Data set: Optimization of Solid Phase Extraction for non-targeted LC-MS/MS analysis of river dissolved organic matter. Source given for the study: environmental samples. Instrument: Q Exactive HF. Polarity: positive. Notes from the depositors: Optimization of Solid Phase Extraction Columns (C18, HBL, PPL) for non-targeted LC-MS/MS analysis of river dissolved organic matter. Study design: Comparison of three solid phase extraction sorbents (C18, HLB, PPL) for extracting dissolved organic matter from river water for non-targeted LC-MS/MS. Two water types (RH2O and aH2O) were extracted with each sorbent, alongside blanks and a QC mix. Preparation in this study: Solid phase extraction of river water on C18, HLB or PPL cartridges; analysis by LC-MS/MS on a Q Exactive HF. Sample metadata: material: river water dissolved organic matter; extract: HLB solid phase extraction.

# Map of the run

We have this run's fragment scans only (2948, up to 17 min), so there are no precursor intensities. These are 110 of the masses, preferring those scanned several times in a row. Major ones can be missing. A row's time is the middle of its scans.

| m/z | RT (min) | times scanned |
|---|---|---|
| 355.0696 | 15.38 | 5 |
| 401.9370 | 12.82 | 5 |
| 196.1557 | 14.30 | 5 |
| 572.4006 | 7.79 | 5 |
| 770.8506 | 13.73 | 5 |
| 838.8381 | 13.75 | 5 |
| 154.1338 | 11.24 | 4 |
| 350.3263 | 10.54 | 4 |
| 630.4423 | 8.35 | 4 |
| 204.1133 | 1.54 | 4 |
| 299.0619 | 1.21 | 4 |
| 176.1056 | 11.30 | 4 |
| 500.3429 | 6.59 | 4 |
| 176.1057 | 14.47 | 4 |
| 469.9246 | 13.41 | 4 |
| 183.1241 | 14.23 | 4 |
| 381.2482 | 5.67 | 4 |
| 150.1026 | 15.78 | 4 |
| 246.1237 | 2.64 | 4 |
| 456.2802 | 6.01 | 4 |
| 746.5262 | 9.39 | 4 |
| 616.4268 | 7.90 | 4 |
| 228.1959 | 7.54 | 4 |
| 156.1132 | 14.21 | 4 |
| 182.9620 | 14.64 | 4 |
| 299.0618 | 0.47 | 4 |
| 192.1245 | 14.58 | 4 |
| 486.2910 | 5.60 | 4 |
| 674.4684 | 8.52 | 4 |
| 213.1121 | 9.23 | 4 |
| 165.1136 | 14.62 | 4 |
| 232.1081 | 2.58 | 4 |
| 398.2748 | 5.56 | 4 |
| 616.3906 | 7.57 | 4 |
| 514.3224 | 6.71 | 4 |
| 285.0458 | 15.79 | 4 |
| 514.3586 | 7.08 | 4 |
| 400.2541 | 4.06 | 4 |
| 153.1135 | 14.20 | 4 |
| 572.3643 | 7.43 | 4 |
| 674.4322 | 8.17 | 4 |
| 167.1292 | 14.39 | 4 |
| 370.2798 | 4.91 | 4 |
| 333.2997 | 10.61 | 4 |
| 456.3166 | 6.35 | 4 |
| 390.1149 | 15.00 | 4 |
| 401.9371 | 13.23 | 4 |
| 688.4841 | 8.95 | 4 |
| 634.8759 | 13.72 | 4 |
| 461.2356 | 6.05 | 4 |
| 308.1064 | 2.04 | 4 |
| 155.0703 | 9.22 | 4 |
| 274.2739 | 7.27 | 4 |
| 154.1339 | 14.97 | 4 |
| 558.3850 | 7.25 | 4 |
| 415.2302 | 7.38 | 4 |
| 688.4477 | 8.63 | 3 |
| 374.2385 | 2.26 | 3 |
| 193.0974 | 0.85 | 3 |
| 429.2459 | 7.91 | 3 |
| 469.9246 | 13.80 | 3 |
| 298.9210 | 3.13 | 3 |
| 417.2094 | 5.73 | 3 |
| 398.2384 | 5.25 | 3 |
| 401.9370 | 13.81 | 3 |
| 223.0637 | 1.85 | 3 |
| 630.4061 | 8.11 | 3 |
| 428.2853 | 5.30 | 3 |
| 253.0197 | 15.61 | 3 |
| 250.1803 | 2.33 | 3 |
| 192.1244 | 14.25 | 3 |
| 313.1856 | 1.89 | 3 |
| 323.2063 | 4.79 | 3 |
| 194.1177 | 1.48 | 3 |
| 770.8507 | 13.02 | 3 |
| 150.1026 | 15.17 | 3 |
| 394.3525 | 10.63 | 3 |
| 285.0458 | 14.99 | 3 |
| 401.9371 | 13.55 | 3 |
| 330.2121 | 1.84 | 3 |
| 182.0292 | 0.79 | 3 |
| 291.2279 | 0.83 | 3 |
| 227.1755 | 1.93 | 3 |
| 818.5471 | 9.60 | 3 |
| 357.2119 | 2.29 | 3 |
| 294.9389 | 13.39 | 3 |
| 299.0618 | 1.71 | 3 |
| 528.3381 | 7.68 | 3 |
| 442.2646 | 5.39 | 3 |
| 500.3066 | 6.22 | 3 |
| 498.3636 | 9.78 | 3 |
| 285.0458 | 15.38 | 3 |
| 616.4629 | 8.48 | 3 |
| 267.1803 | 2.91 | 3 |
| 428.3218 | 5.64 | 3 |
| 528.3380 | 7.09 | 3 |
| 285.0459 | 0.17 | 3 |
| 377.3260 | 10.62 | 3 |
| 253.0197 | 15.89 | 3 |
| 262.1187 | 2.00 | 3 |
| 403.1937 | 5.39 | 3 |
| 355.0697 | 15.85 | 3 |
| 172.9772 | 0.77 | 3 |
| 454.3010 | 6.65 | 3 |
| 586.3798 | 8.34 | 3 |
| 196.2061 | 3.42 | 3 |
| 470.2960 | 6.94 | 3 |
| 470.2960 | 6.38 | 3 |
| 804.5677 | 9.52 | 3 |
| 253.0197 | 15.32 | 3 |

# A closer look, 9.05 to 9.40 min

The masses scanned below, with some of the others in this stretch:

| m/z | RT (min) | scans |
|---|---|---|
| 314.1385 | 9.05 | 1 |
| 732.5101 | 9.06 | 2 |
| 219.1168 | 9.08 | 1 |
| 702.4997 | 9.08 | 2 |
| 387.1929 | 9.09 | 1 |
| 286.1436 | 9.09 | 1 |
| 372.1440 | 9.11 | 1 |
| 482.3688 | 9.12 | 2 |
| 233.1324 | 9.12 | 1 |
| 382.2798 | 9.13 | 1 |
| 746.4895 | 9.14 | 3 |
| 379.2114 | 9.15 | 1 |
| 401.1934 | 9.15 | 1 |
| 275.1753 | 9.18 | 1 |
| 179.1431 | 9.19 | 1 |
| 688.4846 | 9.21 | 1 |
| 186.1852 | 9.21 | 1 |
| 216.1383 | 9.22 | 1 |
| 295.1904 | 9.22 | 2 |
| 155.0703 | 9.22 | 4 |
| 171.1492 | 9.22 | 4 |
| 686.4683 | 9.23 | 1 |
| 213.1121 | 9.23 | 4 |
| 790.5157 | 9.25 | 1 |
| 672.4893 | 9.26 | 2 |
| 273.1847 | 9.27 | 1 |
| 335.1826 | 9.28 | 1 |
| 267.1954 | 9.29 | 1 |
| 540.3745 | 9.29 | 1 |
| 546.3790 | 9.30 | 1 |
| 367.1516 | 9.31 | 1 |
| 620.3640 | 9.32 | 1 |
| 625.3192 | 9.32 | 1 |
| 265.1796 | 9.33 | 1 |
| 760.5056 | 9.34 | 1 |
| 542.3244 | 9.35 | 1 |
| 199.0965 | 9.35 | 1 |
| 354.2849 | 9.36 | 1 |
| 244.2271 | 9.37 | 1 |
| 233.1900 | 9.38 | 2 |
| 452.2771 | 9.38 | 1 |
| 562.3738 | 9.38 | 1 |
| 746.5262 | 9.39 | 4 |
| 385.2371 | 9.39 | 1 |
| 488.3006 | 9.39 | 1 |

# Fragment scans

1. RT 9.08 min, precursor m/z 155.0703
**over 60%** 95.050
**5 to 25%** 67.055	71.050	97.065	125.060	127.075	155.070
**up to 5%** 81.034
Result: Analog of 3,4-Dimethoxy-5-hydroxybenzaldehyde (COc1cc(C=O)cc(O)c1OC); mass difference -27.9949, -CO. (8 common, 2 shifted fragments) Formula C8H10O3, [M+H]+. The formula is firmer than the structure.
Fragment ions:
m/z 155.070 C8H11O3+ (precursor)
m/z 127.075 C7H11O2+ (CO lost)
m/z 95.050 C6H7O+ (C2H4O2 lost)
m/z 67.055 C5H7+ (C3H4O3 lost)

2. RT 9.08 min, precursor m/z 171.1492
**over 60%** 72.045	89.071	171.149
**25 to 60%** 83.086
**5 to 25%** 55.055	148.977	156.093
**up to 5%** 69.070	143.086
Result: Ion C9H19N2O+, likely [M+H]+ of C9H18N2O; structure open.
Fragment ions:
m/z 171.149 C9H19N2O+ (precursor)
m/z 89.071 C3H9N2O+ (C6H10 lost)
m/z 83.086 C6H11+ (C3H8N2O lost)
m/z 72.045 C3H6NO+ (C6H13N lost)
m/z 69.070 C5H9+
m/z 55.055 C4H7+
Structure candidates for C9H18N2O [M+H]+, most likely first:
3-Cyclohexyl-1,1-dimethylurea, CN(C)C(=O)NC1CCCCC1: 0.24
something else: 0.76

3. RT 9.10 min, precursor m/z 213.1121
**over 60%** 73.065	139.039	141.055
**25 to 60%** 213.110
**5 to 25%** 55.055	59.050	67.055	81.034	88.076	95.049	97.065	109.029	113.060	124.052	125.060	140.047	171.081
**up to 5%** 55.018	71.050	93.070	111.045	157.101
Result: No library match. Tentative formulas, best first: C11H17O4+ 0.86. The first would be C11H16O4 as [M+H]+. Under C11H17O4+: assigned ions: 141.055 C7H9O3+, 139.039 C7H7O3+, 125.060 C7H9O2+, 113.060 C6H9O2+, 111.045 C6H7O2+, 109.029 C6H5O2+, 97.065 C6H9O+, 95.049 C6H7O+, 93.070 C7H9+, 81.034 C5H5O+, 73.065 C4H9O+, 71.050 C4H7O+, 67.055 C5H7+, 59.050 C3H7O+, 55.055 C4H7+, 55.018 C3H3O+.

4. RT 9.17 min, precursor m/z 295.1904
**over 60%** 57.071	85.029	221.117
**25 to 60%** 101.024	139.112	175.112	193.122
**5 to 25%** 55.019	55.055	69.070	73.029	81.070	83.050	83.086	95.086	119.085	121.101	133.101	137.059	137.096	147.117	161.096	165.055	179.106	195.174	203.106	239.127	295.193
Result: Ion formula C17H27O4+; adduct and structure open.
Fragment ions:
m/z 295.193 C17H27O4+ (precursor)
m/z 239.127 C13H19O4+ (C4H8 lost)
m/z 221.117 C13H17O3+ (C4H10O lost)
m/z 195.174 C13H23O+
m/z 193.122 C12H17O2+
m/z 175.112 C12H15O+
m/z 165.055 C9H9O3+
m/z 161.096 C11H13O+
m/z 147.117 C11H15+
m/z 139.112 C9H15O+
m/z 137.096 C9H13O+
m/z 137.059 C8H9O2+
m/z 133.101 C10H13+
m/z 121.101 C9H13+
m/z 119.085 C9H11+
m/z 101.024 C4H5O3+
m/z 95.086 C7H11+
m/z 85.029 C4H5O2+
m/z 83.086 C6H11+
m/z 83.050 C5H7O+
m/z 81.070 C6H9+
m/z 73.029 C3H5O2+
m/z 69.070 C5H9+
m/z 57.071 C4H9+
m/z 55.055 C4H7+
m/z 55.019 C3H3O+

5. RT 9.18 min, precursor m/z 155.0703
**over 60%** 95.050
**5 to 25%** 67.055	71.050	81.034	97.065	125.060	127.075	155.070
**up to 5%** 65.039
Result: Ion formula C8H11O3+; adduct and structure open.
Fragment ions:
m/z 155.070 C8H11O3+ (precursor)
m/z 127.075 C7H11O2+ (CO lost)
m/z 125.060 C7H9O2+ (CH2O lost)
m/z 97.065 C6H9O+ (C2H2O2 lost)
m/z 95.050 C6H7O+ (C2H4O2 lost)
m/z 81.034 C5H5O+ (C3H6O2 lost)
m/z 71.050 C4H7O+ (C4H4O2 lost)
m/z 67.055 C5H7+ (C3H4O3 lost)
m/z 65.039 C5H5+ (C3H6O3 lost)

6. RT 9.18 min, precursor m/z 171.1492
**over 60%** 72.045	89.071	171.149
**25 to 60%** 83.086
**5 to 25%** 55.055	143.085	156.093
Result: Ion C9H19N2O+, likely [M+H]+ of C9H18N2O; structure open.
Fragment ions:
m/z 171.149 C9H19N2O+ (precursor)
m/z 89.071 C3H9N2O+ (C6H10 lost)
m/z 83.086 C6H11+ (C3H8N2O lost)
m/z 72.045 C3H6NO+ (C6H13N lost)
m/z 55.055 C4H7+
Structure candidates for C9H18N2O [M+H]+, most likely first:
3-Cyclohexyl-1,1-dimethylurea, CN(C)C(=O)NC1CCCCC1: 0.24
something else: 0.76

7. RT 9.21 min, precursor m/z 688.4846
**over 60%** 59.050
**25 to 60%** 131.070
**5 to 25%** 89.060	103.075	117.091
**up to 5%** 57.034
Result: Ion C33H70NO13+, likely [M+NH4]+ of C33H66O13; structure open.
Fragment ions:
m/z 131.070 C6H11O3+
m/z 117.091 C6H13O2+
m/z 103.075 C5H11O2+
m/z 89.060 C4H9O2+
m/z 59.050 C3H7O+
m/z 57.034 C3H5O+
Structure candidates for C33H66O13 [M+NH4]+, most likely first:
CC(O)COC(C)COC(C)COC(C)COC(C)COC(C)COC(C)COC(C)COC(C)COC(C)COC(C)C(=O)O (in silico): 0.10
CC(O)COC(C)COC(C)COC(C)COC(C)COC(C)COC(C)COC(C)COC(C)COC(C)COCCC(=O)O: 0.08
something else: 0.82

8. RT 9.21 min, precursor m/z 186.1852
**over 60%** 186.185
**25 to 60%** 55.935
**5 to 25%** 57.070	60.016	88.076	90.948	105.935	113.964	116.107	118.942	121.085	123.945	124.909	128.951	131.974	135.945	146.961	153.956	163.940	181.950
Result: Ion C11H24NO+, likely [M+H]+ of C11H23NO; structure open.

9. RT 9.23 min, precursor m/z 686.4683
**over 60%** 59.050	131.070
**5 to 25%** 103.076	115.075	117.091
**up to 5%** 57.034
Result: Ion C33H68NO13+, likely [M+NH4]+ of C33H64O13; structure open.
Fragment ions:
m/z 131.070 C6H11O3+
m/z 117.091 C6H13O2+
m/z 115.075 C6H11O2+
m/z 103.076 C5H11O2+
m/z 59.050 C3H7O+
m/z 57.034 C3H5O+

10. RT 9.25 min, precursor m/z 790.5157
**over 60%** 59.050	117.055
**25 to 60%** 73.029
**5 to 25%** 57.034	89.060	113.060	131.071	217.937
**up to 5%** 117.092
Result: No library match. Formula: undetermined. Fragments with one fitting formula: 131.071 C6H11O3+, 117.055 C5H9O3+, 113.060 C6H9O2+, 89.060 C4H9O2+, 57.034 C3H5O+.

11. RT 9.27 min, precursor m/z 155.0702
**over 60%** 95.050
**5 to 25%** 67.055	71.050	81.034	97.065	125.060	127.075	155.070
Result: Ion formula C8H11O3+; adduct and structure open.
Fragment ions:
m/z 155.070 C8H11O3+ (precursor)
m/z 127.075 C7H11O2+ (CO lost)
m/z 125.060 C7H9O2+ (CH2O lost)
m/z 97.065 C6H9O+ (C2H2O2 lost)
m/z 95.050 C6H7O+ (C2H4O2 lost)
m/z 81.034 C5H5O+ (C3H6O2 lost)
m/z 71.050 C4H7O+ (C4H4O2 lost)
m/z 67.055 C5H7+ (C3H4O3 lost)

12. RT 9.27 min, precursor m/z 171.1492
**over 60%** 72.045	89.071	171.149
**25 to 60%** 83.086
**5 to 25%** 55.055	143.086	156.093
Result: Ion C9H19N2O+, likely [M+H]+ of C9H18N2O; structure open.
Fragment ions:
m/z 171.149 C9H19N2O+ (precursor)
m/z 89.071 C3H9N2O+ (C6H10 lost)
m/z 83.086 C6H11+ (C3H8N2O lost)
m/z 72.045 C3H6NO+ (C6H13N lost)
m/z 55.055 C4H7+
Structure candidates for C9H18N2O [M+H]+, most likely first:
3-Cyclohexyl-1,1-dimethylurea, CN(C)C(=O)NC1CCCCC1: 0.24
something else: 0.76

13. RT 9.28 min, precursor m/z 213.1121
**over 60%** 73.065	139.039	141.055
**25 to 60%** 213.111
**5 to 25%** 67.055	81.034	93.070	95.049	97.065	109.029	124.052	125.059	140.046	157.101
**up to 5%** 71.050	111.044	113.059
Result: Ion C11H17O4+, likely [M+H]+ of C11H16O4; structure open.
Fragment ions:
m/z 213.111 C11H17O4+ (precursor)
m/z 141.055 C7H9O3+ (C4H8O lost)
m/z 139.039 C7H7O3+ (C4H10O lost)
m/z 125.059 C7H9O2+ (C4H8O2 lost)
m/z 124.052 C7H8O2+•
m/z 113.059 C6H9O2+
m/z 111.044 C6H7O2+
m/z 109.029 C6H5O2+
m/z 97.065 C6H9O+
m/z 95.049 C6H7O+
m/z 93.070 C7H9+
m/z 81.034 C5H5O+
m/z 73.065 C4H9O+
m/z 71.050 C4H7O+
m/z 67.055 C5H7+

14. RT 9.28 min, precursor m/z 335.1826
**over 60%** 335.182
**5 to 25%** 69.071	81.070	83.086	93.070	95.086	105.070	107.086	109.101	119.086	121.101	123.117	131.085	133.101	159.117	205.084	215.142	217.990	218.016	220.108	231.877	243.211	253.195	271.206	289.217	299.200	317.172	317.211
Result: Best ion formula, uncertain: C17H28NaO5+.
Fragment ions:
m/z 335.182 C17H28NaO5+ (precursor)
m/z 205.084 C10H14NaO3+
m/z 159.117 C12H15+
m/z 133.101 C10H13+
m/z 131.085 C10H11+
m/z 123.117 C9H15+
m/z 121.101 C9H13+
m/z 119.086 C9H11+
m/z 109.101 C8H13+
m/z 107.086 C8H11+
m/z 105.070 C8H9+
m/z 95.086 C7H11+
m/z 93.070 C7H9+
m/z 83.086 C6H11+
m/z 81.070 C6H9+
m/z 69.071 C5H9+

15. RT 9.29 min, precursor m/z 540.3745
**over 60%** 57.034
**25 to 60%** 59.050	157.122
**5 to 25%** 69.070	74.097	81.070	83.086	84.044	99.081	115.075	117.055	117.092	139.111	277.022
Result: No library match. Formula: undetermined. Fragments with one fitting formula: 157.122 C9H17O2+, 117.055 C5H9O3+, 115.075 C6H11O2+, 99.081 C6H11O+, 81.070 C6H9+, 74.097 C4H12N+, 69.070 C5H9+.

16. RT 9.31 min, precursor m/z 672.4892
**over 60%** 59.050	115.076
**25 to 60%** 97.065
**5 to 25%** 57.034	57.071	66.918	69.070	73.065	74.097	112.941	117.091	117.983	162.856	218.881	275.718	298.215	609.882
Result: Ion C33H70NO12+, likely [M+NH4]+ of C33H66O12; structure open. Class: Organooxygen compounds.
Fragment ions:
m/z 117.091 C6H13O2+
m/z 115.076 C6H11O2+
m/z 97.065 C6H9O+
m/z 73.065 C4H9O+
m/z 69.070 C5H9+
m/z 59.050 C3H7O+
m/z 57.071 C4H9+
m/z 57.034 C3H5O+
Structure candidates for C33H66O12 [M+NH4]+, most likely first:
CC(O)COC(C)COC(C)COC(C)COC(C)COC(C)COC(C)COC(C)COC(C)COC(C)COCC1CO1 (in silico): 0.08
CC(CO)OCC(C)OCC(C)OCC(C)OCC(C)OCC(C)OCC(C)OCC(C)OCC(C)OCC(C)OCC1CO1 (in silico): 0.03
something else: 0.89

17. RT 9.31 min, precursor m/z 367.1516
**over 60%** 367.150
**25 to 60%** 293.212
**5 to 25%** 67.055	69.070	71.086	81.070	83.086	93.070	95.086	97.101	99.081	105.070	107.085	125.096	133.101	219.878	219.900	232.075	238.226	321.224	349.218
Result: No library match. Formula: undetermined. Fragments with one fitting formula: 133.101 C10H13+, 125.096 C8H13O+, 107.085 C8H11+, 105.070 C8H9+, 99.081 C6H11O+, 97.101 C7H13+, 95.086 C7H11+, 93.070 C7H9+, 81.070 C6H9+, 69.070 C5H9+, 67.055 C5H7+.

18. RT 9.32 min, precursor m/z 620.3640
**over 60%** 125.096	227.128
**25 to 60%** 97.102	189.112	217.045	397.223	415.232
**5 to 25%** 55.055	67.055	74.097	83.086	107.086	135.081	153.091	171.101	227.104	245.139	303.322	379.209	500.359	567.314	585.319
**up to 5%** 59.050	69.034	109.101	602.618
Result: Best ion formula, uncertain: C30H54NO12+.
Fragment ions:
m/z 500.359 C27H50NO7+
m/z 397.223 C21H33O7+
m/z 245.139 C12H21O5+
m/z 227.128 C12H19O4+
m/z 189.112 C9H17O4+
m/z 171.101 C9H15O3+
m/z 153.091 C9H13O2+
m/z 135.081 C9H11O+
m/z 125.096 C8H13O+
m/z 109.101 C8H13+
m/z 107.086 C8H11+
m/z 97.102 C7H13+
m/z 83.086 C6H11+
m/z 69.034 C4H5O+
m/z 67.055 C5H7+
m/z 59.050 C3H7O+
m/z 55.055 C4H7+

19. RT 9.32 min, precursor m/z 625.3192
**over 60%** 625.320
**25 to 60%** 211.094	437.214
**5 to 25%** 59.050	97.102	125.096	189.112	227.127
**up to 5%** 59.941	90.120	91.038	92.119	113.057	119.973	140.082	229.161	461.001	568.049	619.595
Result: Best ion formula, uncertain: C30H50NaO12+.
Fragment ions:
m/z 625.320 C30H50NaO12+ (precursor)
m/z 437.214 C21H34NaO8+
m/z 227.127 C12H19O4+
m/z 211.094 C9H16NaO4+
m/z 189.112 C9H17O4+
m/z 125.096 C8H13O+
m/z 113.057 C4H10NaO2+
m/z 97.102 C7H13+
m/z 59.050 C3H7O+

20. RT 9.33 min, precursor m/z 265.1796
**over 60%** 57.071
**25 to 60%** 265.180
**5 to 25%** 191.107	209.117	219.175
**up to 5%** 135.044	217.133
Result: Ion C16H25O3+, likely [M+H]+ of C16H24O3; structure open.
Fragment ions:
m/z 265.180 C16H25O3+ (precursor)
m/z 219.175 C15H23O+ (CH2O2 lost)
m/z 209.117 C12H17O3+ (C4H8 lost)
m/z 191.107 C12H15O2+ (C4H10O lost)
m/z 135.044 C8H7O2+
m/z 57.071 C4H9+
Structure candidates for C16H24O3 [M+H]+, most likely first:
2-(3,5-ditert-butyl-4-hydroxyphenyl)acetic acid, CC(C)(C)c1cc(CC(=O)O)cc(C(C)(C)C)c1O: 0.16
1-(3,5-ditert-butyl-4-hydroxyphenyl)-2-hydroxyethanone, CC(C)(C)c1cc(C(=O)CO)cc(C(C)(C)C)c1O (in silico): 0.03
something else: 0.81

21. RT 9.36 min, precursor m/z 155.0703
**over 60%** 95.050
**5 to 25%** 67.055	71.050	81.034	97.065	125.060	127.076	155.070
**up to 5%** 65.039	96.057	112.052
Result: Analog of 3,4-Dimethoxy-5-hydroxybenzaldehyde (COc1cc(C=O)cc(O)c1OC); mass difference -27.9949, -CO. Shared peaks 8, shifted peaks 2. Likely C8H10O3, observed as [M+H]+. The link is tentative.
Fragment ions:
m/z 155.070 C8H11O3+ (precursor)
m/z 127.076 C7H11O2+ (CO lost)
m/z 95.050 C6H7O+ (C2H4O2 lost)
m/z 67.055 C5H7+ (C3H4O3 lost)
m/z 65.039 C5H5+ (C3H6O3 lost)

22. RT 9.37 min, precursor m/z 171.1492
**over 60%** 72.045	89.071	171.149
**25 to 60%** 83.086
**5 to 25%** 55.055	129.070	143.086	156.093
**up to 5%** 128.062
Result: Ion C9H19N2O+, likely [M+H]+ of C9H18N2O; structure open.
Fragment ions:
m/z 171.149 C9H19N2O+ (precursor)
m/z 89.071 C3H9N2O+ (C6H10 lost)
m/z 83.086 C6H11+ (C3H8N2O lost)
m/z 72.045 C3H6NO+ (C6H13N lost)
m/z 55.055 C4H7+
Structure candidates for C9H18N2O [M+H]+, most likely first:
3-Cyclohexyl-1,1-dimethylurea, CN(C)C(=O)NC1CCCCC1: 0.24
something else: 0.76

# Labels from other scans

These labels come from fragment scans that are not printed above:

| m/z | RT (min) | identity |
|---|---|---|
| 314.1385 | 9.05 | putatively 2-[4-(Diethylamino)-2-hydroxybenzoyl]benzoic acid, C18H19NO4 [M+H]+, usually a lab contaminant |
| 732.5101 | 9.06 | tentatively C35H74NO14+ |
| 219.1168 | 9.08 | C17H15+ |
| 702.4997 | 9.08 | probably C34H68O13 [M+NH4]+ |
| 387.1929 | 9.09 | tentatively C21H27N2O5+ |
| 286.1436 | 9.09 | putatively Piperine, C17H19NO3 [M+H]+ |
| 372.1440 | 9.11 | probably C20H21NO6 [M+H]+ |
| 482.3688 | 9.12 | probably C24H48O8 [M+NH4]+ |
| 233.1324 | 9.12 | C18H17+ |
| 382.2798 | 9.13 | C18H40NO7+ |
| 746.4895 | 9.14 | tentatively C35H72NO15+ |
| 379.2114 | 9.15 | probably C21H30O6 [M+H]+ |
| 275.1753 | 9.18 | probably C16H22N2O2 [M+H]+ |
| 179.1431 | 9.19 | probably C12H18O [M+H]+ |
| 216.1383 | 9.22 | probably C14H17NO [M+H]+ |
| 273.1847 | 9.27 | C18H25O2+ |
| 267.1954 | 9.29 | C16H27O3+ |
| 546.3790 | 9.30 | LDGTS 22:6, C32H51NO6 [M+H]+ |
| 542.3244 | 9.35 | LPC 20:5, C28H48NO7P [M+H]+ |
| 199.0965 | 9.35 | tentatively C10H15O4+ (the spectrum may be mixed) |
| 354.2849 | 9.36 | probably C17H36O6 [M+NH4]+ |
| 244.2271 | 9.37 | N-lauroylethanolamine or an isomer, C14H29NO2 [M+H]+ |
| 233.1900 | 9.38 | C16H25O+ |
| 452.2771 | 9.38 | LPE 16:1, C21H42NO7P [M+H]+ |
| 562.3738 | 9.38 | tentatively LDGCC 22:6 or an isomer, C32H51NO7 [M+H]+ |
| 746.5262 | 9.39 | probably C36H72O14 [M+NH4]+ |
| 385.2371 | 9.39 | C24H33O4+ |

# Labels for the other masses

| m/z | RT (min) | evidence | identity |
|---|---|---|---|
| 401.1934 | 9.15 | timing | probably [M+Na]+ of the molecule that gives 379.2114 (C21H30O6) |
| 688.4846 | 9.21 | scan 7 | probably C33H66O13 [M+NH4]+ |
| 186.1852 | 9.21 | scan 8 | probably C11H23NO [M+H]+ |
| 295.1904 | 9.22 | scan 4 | C17H27O4+ |
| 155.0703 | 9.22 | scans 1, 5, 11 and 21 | probably C8H10O3 [M+H]+ |
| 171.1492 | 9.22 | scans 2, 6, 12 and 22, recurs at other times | probably C9H18N2O [M+H]+ (perhaps background, or a peak's tail) |
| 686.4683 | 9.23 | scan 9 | probably C33H64O13 [M+NH4]+ |
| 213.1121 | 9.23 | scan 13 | probably C11H16O4 [M+H]+ |
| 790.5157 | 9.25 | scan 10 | no label |
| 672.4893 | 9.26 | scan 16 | probably C33H66O12 [M+NH4]+ |
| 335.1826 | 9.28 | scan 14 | tentatively C17H28NaO5+ |
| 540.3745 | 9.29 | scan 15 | no label |
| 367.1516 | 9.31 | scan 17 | no label |
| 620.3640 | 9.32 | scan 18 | tentatively C30H54NO12+ |
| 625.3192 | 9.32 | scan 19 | tentatively C30H50NaO12+ |
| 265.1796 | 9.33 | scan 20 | probably C16H24O3 [M+H]+ |
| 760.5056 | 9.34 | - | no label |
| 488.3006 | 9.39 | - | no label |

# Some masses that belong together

- At 9.15 min, 2 masses probably come from one molecule, C21H30O6: 379.2114 [M+H]+ and 401.1934 [M+Na]+.